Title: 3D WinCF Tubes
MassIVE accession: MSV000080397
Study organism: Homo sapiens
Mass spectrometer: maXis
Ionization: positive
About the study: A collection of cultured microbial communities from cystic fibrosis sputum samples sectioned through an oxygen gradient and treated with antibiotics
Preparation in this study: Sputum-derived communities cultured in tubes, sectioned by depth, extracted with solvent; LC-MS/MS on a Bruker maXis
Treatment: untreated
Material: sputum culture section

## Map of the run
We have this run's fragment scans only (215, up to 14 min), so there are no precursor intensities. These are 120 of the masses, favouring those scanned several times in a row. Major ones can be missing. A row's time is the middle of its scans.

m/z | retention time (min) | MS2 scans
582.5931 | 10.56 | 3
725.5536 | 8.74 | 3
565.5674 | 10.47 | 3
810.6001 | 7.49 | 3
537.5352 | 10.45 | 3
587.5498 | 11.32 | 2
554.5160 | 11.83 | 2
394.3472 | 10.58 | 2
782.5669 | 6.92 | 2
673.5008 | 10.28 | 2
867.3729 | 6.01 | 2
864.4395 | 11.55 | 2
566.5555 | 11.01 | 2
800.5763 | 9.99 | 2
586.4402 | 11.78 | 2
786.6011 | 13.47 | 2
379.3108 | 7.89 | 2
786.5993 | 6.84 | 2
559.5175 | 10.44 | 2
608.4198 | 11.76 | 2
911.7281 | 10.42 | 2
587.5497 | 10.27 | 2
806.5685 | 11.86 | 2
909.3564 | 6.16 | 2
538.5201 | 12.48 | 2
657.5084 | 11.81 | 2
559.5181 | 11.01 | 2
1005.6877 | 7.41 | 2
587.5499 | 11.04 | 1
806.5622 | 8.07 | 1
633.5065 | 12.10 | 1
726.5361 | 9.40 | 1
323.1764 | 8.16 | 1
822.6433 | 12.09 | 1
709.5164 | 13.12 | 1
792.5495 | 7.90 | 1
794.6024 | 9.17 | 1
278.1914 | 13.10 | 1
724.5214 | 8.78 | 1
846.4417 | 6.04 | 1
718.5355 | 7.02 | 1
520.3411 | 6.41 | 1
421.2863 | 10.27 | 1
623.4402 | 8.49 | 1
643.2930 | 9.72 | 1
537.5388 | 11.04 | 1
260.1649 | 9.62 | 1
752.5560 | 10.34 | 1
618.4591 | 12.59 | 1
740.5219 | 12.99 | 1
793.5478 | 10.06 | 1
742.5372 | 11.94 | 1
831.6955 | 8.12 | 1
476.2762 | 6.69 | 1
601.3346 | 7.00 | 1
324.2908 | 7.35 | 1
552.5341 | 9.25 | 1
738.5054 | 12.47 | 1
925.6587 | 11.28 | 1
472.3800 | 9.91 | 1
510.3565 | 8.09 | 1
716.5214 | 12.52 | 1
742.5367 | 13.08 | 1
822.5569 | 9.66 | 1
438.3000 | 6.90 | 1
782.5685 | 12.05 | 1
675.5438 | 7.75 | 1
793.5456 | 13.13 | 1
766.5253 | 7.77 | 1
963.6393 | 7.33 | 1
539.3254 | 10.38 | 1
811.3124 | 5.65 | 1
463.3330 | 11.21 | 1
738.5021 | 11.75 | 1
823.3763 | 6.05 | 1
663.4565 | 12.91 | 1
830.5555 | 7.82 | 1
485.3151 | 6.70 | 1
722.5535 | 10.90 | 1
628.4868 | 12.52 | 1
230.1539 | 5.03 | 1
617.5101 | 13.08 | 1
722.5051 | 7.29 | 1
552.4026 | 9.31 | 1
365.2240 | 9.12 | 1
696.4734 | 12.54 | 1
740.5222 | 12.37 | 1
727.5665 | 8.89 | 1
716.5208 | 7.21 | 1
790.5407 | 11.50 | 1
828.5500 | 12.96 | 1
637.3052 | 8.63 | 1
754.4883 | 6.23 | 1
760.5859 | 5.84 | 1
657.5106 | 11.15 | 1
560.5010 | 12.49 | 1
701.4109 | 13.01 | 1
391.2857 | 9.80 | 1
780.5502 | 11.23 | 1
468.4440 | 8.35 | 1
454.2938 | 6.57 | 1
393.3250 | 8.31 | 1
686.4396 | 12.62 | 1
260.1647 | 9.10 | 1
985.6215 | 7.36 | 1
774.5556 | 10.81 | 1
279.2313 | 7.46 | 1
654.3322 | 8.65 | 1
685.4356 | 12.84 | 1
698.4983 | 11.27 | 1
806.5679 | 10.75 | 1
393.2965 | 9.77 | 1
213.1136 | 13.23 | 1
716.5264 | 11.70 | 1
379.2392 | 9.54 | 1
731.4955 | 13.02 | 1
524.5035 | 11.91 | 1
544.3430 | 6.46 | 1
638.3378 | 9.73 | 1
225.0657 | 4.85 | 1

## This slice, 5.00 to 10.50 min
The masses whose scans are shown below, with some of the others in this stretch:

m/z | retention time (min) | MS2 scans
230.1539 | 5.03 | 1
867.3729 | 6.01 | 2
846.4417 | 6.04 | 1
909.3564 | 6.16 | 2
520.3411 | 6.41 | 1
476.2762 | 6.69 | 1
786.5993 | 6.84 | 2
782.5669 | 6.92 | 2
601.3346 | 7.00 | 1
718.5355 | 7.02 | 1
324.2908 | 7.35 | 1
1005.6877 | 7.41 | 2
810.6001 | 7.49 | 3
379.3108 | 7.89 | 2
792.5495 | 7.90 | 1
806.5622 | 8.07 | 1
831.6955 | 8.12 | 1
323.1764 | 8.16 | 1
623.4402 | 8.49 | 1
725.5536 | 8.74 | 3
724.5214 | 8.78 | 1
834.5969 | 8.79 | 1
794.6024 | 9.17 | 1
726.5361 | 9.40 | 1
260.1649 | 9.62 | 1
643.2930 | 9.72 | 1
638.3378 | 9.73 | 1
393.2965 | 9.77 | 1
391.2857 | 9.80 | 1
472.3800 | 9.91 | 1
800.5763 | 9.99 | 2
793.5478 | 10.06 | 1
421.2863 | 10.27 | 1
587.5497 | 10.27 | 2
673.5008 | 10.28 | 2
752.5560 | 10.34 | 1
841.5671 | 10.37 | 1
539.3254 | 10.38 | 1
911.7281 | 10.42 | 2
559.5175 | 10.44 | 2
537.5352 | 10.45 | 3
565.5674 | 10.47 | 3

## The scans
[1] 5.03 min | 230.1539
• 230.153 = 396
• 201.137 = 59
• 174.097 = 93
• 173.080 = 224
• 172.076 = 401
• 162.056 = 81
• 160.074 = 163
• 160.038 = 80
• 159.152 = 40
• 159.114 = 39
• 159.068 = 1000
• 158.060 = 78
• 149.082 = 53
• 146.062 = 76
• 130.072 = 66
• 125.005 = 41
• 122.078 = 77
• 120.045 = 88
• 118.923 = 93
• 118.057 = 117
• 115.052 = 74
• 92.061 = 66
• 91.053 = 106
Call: Ion C15H20NO+, likely [M+H]+ of C15H19NO; structure open. Likely class: Quinolines and derivatives.
Fragment ions:
- m/z 230.153 C15H20NO+ (precursor)
- m/z 172.076 C11H10NO+ (C4H10 lost)
- m/z 158.060 C10H8NO+ (C5H12 lost)
- m/z 120.045 C7H6NO+
- m/z 115.052 C9H7+
- m/z 91.053 C7H7+
Structure candidates for C15H19NO [M+H]+, most likely first:
- 2-hexyl-1H-quinolin-4-one, CCCCCCc1cc(=O)c2ccccc2[nH]1 (in silico) 0.19
- 2-(2,3-dimethylbutyl)quinoline-4-one, CC(C)C(C)Cc1cc(=O)c2ccccc2[nH]1 0.07
- none of these 0.74

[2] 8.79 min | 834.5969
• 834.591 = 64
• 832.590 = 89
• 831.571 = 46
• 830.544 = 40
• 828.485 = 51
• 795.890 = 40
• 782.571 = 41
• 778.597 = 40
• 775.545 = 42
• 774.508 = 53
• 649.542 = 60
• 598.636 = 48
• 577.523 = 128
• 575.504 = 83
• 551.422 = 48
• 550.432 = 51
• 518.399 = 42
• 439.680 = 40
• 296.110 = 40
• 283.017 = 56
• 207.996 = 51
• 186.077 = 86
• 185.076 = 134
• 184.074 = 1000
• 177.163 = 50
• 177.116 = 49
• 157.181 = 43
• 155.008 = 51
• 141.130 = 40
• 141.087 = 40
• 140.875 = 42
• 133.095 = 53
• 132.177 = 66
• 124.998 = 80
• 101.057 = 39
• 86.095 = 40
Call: Lipid: PC 40:6 (C48H84NO8P, [M+H]+). Only the total of carbons and double bonds is known.
Fragment ions:
- m/z 782.571 C44H81NO8P+ (C4H4 lost)
- m/z 551.422 C33H60O4P+
- m/z 177.163 C13H21+
- m/z 124.998 C2H6O4P+

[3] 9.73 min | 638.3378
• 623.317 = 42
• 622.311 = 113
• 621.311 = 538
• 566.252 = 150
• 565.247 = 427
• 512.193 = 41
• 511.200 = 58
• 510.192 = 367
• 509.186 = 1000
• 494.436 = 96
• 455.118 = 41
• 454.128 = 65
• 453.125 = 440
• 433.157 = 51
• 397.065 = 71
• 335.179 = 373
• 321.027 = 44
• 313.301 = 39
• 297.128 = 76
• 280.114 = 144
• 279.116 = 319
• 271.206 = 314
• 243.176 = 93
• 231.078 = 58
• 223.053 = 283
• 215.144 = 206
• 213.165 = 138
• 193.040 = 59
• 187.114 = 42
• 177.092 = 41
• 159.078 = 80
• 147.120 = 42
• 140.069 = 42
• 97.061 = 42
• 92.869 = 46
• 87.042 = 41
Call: Ion formula probably C33H54NO7P2+.
Fragment ions:
- m/z 621.311 C33H51O7P2+ (NH3 lost)
- m/z 565.247 C29H43O7P2+ (C4H11N lost)
- m/z 512.193 C24H36NO7P2+
- m/z 511.200 C25H37O7P2+
- m/z 509.186 C25H35O7P2+
- m/z 453.125 C21H27O7P2+
- m/z 335.179 C26H23+
- m/z 321.027 C11H15O7P2+
- m/z 297.128 C22H17O+
- m/z 271.206 C19H27O+
- m/z 243.176 C17H23O+
- m/z 215.144 C15H19O+
- m/z 87.042 C4H7O2+
Structure candidates for C33H50O7P2 [M+NH4]+, most likely first:
- CC(C)(C)c1ccc(OP2OCC3(CO2)COP(=O)(Oc2ccc(C(C)(C)C)cc2C(C)(C)C)OC3)c(C(C)(C)C)c1 0.39
- none of these 0.61

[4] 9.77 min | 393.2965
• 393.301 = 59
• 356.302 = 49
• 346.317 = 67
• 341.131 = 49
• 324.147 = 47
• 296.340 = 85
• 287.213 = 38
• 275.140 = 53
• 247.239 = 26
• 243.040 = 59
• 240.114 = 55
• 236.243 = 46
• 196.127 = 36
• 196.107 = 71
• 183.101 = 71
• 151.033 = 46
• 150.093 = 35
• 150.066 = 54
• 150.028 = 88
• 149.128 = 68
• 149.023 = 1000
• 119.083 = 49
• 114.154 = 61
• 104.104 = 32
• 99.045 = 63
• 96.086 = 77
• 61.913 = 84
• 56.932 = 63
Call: Ion formula probably C22H42NaO4+. This scan alone may not settle the call.

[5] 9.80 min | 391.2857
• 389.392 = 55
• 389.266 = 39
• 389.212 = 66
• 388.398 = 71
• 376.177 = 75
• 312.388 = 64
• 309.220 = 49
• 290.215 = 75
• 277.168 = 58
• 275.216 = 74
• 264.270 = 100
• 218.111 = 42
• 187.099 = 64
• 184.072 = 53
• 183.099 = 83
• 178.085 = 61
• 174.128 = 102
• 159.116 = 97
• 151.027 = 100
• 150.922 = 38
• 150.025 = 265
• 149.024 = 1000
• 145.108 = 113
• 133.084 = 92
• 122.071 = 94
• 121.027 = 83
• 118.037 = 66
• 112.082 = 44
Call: [M+H]+ of C24H38O4; a weak lead is Dioctyl Phthalate, CCCCCCCCOC(=O)c1ccccc1C(=O)OCCCCCCCC or something close to it. Likely class: Benzene and substituted derivatives.
Fragment ions:
- m/z 309.220 C22H29O+
- m/z 183.099 C10H15O3+
- m/z 159.116 C12H15+
- m/z 149.024 C8H5O3+
- m/z 121.027 C7H5O2+

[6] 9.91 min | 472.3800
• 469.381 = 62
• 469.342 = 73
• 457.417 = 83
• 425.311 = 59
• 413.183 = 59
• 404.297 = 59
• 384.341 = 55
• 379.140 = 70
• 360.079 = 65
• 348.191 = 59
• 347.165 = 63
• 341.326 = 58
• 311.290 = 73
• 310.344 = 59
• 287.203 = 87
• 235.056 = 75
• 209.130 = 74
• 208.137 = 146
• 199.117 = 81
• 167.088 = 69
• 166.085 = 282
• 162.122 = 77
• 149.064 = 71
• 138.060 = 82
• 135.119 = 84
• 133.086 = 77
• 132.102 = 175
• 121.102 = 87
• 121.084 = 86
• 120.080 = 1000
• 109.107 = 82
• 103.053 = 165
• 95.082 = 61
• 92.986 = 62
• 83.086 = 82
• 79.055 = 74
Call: Ion formula probably C30H50NO3+.
Fragment ions:
- m/z 310.344 C21H44N+
- m/z 209.130 C16H17+
- m/z 166.085 C9H12NO2+
- m/z 132.102 C6H14NO2+
- m/z 120.080 C8H10N+
- m/z 103.053 C8H7+
- m/z 83.086 C6H11+
- m/z 79.055 C6H7+

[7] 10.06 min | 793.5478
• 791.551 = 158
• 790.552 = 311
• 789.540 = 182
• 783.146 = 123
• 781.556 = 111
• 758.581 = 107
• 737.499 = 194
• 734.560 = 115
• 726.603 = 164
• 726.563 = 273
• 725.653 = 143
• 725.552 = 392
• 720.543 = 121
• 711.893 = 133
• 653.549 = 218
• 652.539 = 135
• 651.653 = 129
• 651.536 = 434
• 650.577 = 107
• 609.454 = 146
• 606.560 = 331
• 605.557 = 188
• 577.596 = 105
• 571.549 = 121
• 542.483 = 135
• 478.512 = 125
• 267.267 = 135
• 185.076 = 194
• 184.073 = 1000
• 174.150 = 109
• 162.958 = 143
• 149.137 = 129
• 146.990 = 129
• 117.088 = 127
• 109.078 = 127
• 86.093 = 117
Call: Ion formula probably C44H78N2O8P+.
Fragment ions:
- m/z 606.560 C42H72NO+
- m/z 605.557 C38H73N2O3+
- m/z 267.267 C18H35O+
- m/z 174.150 C9H20NO2+

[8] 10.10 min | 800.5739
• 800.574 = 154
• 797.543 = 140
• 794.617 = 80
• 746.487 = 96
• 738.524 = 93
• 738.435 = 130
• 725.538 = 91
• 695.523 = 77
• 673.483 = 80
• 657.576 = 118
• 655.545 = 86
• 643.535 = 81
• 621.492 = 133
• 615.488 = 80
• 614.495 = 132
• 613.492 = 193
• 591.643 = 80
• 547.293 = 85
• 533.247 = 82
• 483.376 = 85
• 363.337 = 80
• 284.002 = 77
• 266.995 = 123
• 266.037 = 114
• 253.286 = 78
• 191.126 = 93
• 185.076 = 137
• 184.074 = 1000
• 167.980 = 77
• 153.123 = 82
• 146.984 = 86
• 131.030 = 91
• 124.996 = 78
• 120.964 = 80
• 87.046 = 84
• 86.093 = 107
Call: Ion formula probably C44H83NO9P+. This scan alone may not settle the call.
Fragment ions:
- m/z 673.483 C37H70O8P+
- m/z 613.492 C36H70O5P+
- m/z 591.643 C41H83O+
- m/z 483.376 C25H56O6P+
- m/z 191.126 C9H19O4+
- m/z 146.984 C4H4O4P+

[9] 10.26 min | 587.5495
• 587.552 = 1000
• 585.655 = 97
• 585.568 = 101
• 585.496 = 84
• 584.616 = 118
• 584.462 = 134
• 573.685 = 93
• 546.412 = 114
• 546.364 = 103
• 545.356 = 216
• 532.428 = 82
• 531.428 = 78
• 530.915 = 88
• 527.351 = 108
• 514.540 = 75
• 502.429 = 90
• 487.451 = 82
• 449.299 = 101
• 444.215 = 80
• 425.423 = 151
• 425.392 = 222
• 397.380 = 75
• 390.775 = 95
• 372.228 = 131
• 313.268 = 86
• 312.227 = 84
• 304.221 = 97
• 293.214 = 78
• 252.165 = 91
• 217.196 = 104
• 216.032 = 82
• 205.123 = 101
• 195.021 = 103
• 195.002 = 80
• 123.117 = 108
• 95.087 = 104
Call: Composition C36H72N2NaO2+; not identified further. This ion alone may not settle the call.

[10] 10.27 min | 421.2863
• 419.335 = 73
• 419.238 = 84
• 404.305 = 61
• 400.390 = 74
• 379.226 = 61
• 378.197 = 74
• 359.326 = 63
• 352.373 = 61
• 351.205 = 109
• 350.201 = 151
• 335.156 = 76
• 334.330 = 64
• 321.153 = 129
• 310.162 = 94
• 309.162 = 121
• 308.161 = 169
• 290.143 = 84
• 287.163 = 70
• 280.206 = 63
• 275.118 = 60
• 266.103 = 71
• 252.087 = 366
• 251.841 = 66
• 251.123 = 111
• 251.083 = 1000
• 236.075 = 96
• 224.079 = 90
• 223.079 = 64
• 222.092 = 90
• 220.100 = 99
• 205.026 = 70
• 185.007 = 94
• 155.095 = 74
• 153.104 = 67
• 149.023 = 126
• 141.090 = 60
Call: Ion formula probably C27H37N2O2+. This scan alone may not settle the call.

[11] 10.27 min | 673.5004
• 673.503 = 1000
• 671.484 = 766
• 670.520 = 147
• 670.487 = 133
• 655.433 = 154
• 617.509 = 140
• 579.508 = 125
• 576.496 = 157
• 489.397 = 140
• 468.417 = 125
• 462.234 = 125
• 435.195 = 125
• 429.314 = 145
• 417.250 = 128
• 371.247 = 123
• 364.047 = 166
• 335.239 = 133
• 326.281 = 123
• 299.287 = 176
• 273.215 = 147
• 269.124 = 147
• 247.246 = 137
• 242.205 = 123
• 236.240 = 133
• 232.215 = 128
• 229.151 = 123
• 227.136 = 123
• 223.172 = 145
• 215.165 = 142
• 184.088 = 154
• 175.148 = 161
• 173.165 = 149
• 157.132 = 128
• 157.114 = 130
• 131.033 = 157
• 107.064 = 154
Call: Ion formula probably C39H70NaO7+. This ion alone may not settle the call.

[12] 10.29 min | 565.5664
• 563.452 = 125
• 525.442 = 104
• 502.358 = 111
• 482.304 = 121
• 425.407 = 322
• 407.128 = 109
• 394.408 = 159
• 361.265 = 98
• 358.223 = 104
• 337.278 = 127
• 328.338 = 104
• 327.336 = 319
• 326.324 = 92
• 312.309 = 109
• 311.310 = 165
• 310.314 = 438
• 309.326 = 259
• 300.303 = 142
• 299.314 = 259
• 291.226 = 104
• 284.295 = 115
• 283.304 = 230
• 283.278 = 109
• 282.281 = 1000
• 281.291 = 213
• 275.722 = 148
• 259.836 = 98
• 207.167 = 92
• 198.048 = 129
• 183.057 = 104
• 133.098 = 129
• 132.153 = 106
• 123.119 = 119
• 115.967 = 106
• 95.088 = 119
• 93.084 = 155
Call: Composition C36H73N2O2+; not identified further. This scan alone may not settle the call. Some main peaks are unassigned, so the spectrum may be mixed.

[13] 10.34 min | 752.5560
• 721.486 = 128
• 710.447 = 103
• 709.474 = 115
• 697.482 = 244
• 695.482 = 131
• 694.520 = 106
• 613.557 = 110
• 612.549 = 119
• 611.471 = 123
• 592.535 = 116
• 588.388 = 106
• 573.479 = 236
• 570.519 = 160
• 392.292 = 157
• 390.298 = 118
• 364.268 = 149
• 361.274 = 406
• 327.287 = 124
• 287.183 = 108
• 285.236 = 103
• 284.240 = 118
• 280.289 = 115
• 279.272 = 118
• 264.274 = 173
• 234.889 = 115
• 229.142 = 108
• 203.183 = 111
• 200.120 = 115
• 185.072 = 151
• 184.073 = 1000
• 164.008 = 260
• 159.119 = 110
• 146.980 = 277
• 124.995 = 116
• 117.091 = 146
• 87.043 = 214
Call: Ion formula probably C43H79NO7P+.
Fragment ions:
- m/z 694.520 C40H73NO6P+ (C3H6O lost)
- m/z 613.557 C41H73O3+
- m/z 390.298 C24H40NO3+
- m/z 361.274 C23H37O3+
- m/z 327.287 C20H39O3+
- m/z 229.142 C12H21O4+
- m/z 117.091 C6H13O2+
- m/z 87.043 C4H7O2+

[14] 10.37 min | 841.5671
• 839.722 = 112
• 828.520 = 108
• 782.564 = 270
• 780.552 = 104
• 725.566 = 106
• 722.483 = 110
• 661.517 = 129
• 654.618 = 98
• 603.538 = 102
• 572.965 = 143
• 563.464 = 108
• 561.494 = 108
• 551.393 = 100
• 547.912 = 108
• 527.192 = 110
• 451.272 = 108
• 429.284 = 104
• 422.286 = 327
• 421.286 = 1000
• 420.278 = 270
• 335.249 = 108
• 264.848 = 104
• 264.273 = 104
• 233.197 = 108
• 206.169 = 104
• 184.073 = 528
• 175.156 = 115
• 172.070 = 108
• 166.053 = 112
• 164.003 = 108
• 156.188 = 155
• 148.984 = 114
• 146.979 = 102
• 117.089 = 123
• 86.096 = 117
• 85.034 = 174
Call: Possibly a dimer of the ion at 421.286. By mass alone: 172.070 C6H10N3O3+, 86.096 C5H12N+.

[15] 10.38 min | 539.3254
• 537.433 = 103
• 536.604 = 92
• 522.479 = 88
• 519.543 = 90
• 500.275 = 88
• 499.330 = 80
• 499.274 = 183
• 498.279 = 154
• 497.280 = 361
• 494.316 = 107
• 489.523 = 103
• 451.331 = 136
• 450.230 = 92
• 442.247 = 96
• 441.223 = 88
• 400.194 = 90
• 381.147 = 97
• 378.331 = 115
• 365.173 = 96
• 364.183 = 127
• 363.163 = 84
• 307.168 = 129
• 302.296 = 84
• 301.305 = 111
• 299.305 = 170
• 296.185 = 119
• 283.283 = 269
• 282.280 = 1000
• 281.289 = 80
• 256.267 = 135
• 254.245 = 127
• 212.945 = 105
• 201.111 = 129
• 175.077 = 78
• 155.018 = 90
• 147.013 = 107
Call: Ion formula probably C31H49NaO4P+. This ion alone may not settle the call. Some main peaks are unassigned, so the spectrum may be mixed.

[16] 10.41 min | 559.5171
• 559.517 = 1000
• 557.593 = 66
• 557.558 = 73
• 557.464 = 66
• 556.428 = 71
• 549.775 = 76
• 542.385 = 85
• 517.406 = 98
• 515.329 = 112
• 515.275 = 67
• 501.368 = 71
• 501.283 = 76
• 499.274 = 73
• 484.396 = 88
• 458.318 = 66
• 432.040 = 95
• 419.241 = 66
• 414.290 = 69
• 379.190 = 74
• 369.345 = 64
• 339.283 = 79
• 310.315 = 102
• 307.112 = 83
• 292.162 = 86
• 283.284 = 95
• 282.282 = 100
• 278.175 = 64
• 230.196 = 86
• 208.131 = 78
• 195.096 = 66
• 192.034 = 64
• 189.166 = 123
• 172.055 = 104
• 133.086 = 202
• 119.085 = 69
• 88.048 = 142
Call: Ion formula probably C34H68N2NaO2+. This ion alone may not settle the call.

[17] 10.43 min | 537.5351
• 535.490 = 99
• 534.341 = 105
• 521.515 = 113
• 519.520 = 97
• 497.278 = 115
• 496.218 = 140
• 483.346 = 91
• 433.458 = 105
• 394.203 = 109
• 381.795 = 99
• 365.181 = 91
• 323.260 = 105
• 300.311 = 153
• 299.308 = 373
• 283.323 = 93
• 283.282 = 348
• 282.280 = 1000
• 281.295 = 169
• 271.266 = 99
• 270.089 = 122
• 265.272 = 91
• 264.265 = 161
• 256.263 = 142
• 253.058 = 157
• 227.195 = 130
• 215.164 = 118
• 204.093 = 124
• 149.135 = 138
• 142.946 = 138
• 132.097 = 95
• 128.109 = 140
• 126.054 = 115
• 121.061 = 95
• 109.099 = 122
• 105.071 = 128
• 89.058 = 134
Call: Ion formula probably C34H69N2O2+.

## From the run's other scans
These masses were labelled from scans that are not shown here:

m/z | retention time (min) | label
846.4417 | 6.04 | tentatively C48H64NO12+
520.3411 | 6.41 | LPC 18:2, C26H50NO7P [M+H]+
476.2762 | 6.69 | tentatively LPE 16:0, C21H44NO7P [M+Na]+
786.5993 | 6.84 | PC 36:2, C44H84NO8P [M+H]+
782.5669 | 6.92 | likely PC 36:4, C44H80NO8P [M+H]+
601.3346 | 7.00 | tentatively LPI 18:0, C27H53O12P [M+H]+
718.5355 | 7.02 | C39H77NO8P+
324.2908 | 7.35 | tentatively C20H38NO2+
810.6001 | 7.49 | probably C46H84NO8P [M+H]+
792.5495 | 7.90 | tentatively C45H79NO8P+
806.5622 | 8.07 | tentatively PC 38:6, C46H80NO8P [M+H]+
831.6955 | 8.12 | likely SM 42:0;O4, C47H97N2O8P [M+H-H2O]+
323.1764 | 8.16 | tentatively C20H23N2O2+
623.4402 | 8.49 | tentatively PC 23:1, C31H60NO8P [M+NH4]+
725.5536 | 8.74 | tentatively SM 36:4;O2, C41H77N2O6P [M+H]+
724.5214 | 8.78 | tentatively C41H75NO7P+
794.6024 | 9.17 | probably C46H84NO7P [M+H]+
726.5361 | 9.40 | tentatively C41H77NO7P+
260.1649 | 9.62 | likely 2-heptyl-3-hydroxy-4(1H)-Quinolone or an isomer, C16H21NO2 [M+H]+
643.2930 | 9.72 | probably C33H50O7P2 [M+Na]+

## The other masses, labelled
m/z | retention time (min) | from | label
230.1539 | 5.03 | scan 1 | probably C15H19NO [M+H]+
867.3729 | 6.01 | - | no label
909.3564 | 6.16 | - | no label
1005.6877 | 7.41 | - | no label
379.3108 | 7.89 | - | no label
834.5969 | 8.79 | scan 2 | PC 40:6, C48H84NO8P [M+H]+
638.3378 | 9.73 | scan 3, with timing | probably [M+NH4]+ of the molecule that gives 643.2930 (C33H50O7P2)
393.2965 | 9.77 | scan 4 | tentatively C22H42NaO4+
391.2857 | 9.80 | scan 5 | tentatively Dioctyl Phthalate or an isomer, C24H38O4 [M+H]+, usually a lab contaminant
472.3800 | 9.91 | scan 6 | tentatively C30H50NO3+
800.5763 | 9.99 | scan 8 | tentatively C44H83NO9P+
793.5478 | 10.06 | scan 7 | tentatively C44H78N2O8P+
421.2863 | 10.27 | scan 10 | tentatively C27H37N2O2+
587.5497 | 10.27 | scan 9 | probably C36H72N2NaO2+
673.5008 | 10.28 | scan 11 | tentatively C39H70NaO7+
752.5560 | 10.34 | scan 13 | tentatively C43H79NO7P+
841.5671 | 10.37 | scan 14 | no label
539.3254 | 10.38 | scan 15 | tentatively C31H49NaO4P+ (the spectrum may be mixed)
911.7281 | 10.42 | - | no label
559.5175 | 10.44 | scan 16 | tentatively C34H68N2NaO2+
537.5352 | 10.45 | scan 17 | tentatively C34H69N2O2+
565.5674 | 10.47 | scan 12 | probably C36H73N2O2+ (the spectrum may be mixed)

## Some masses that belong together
- At 9.72 min, 2 masses probably come from one molecule, C33H50O7P2: 643.2930 [M+Na]+ and 638.3378 [M+NH4]+.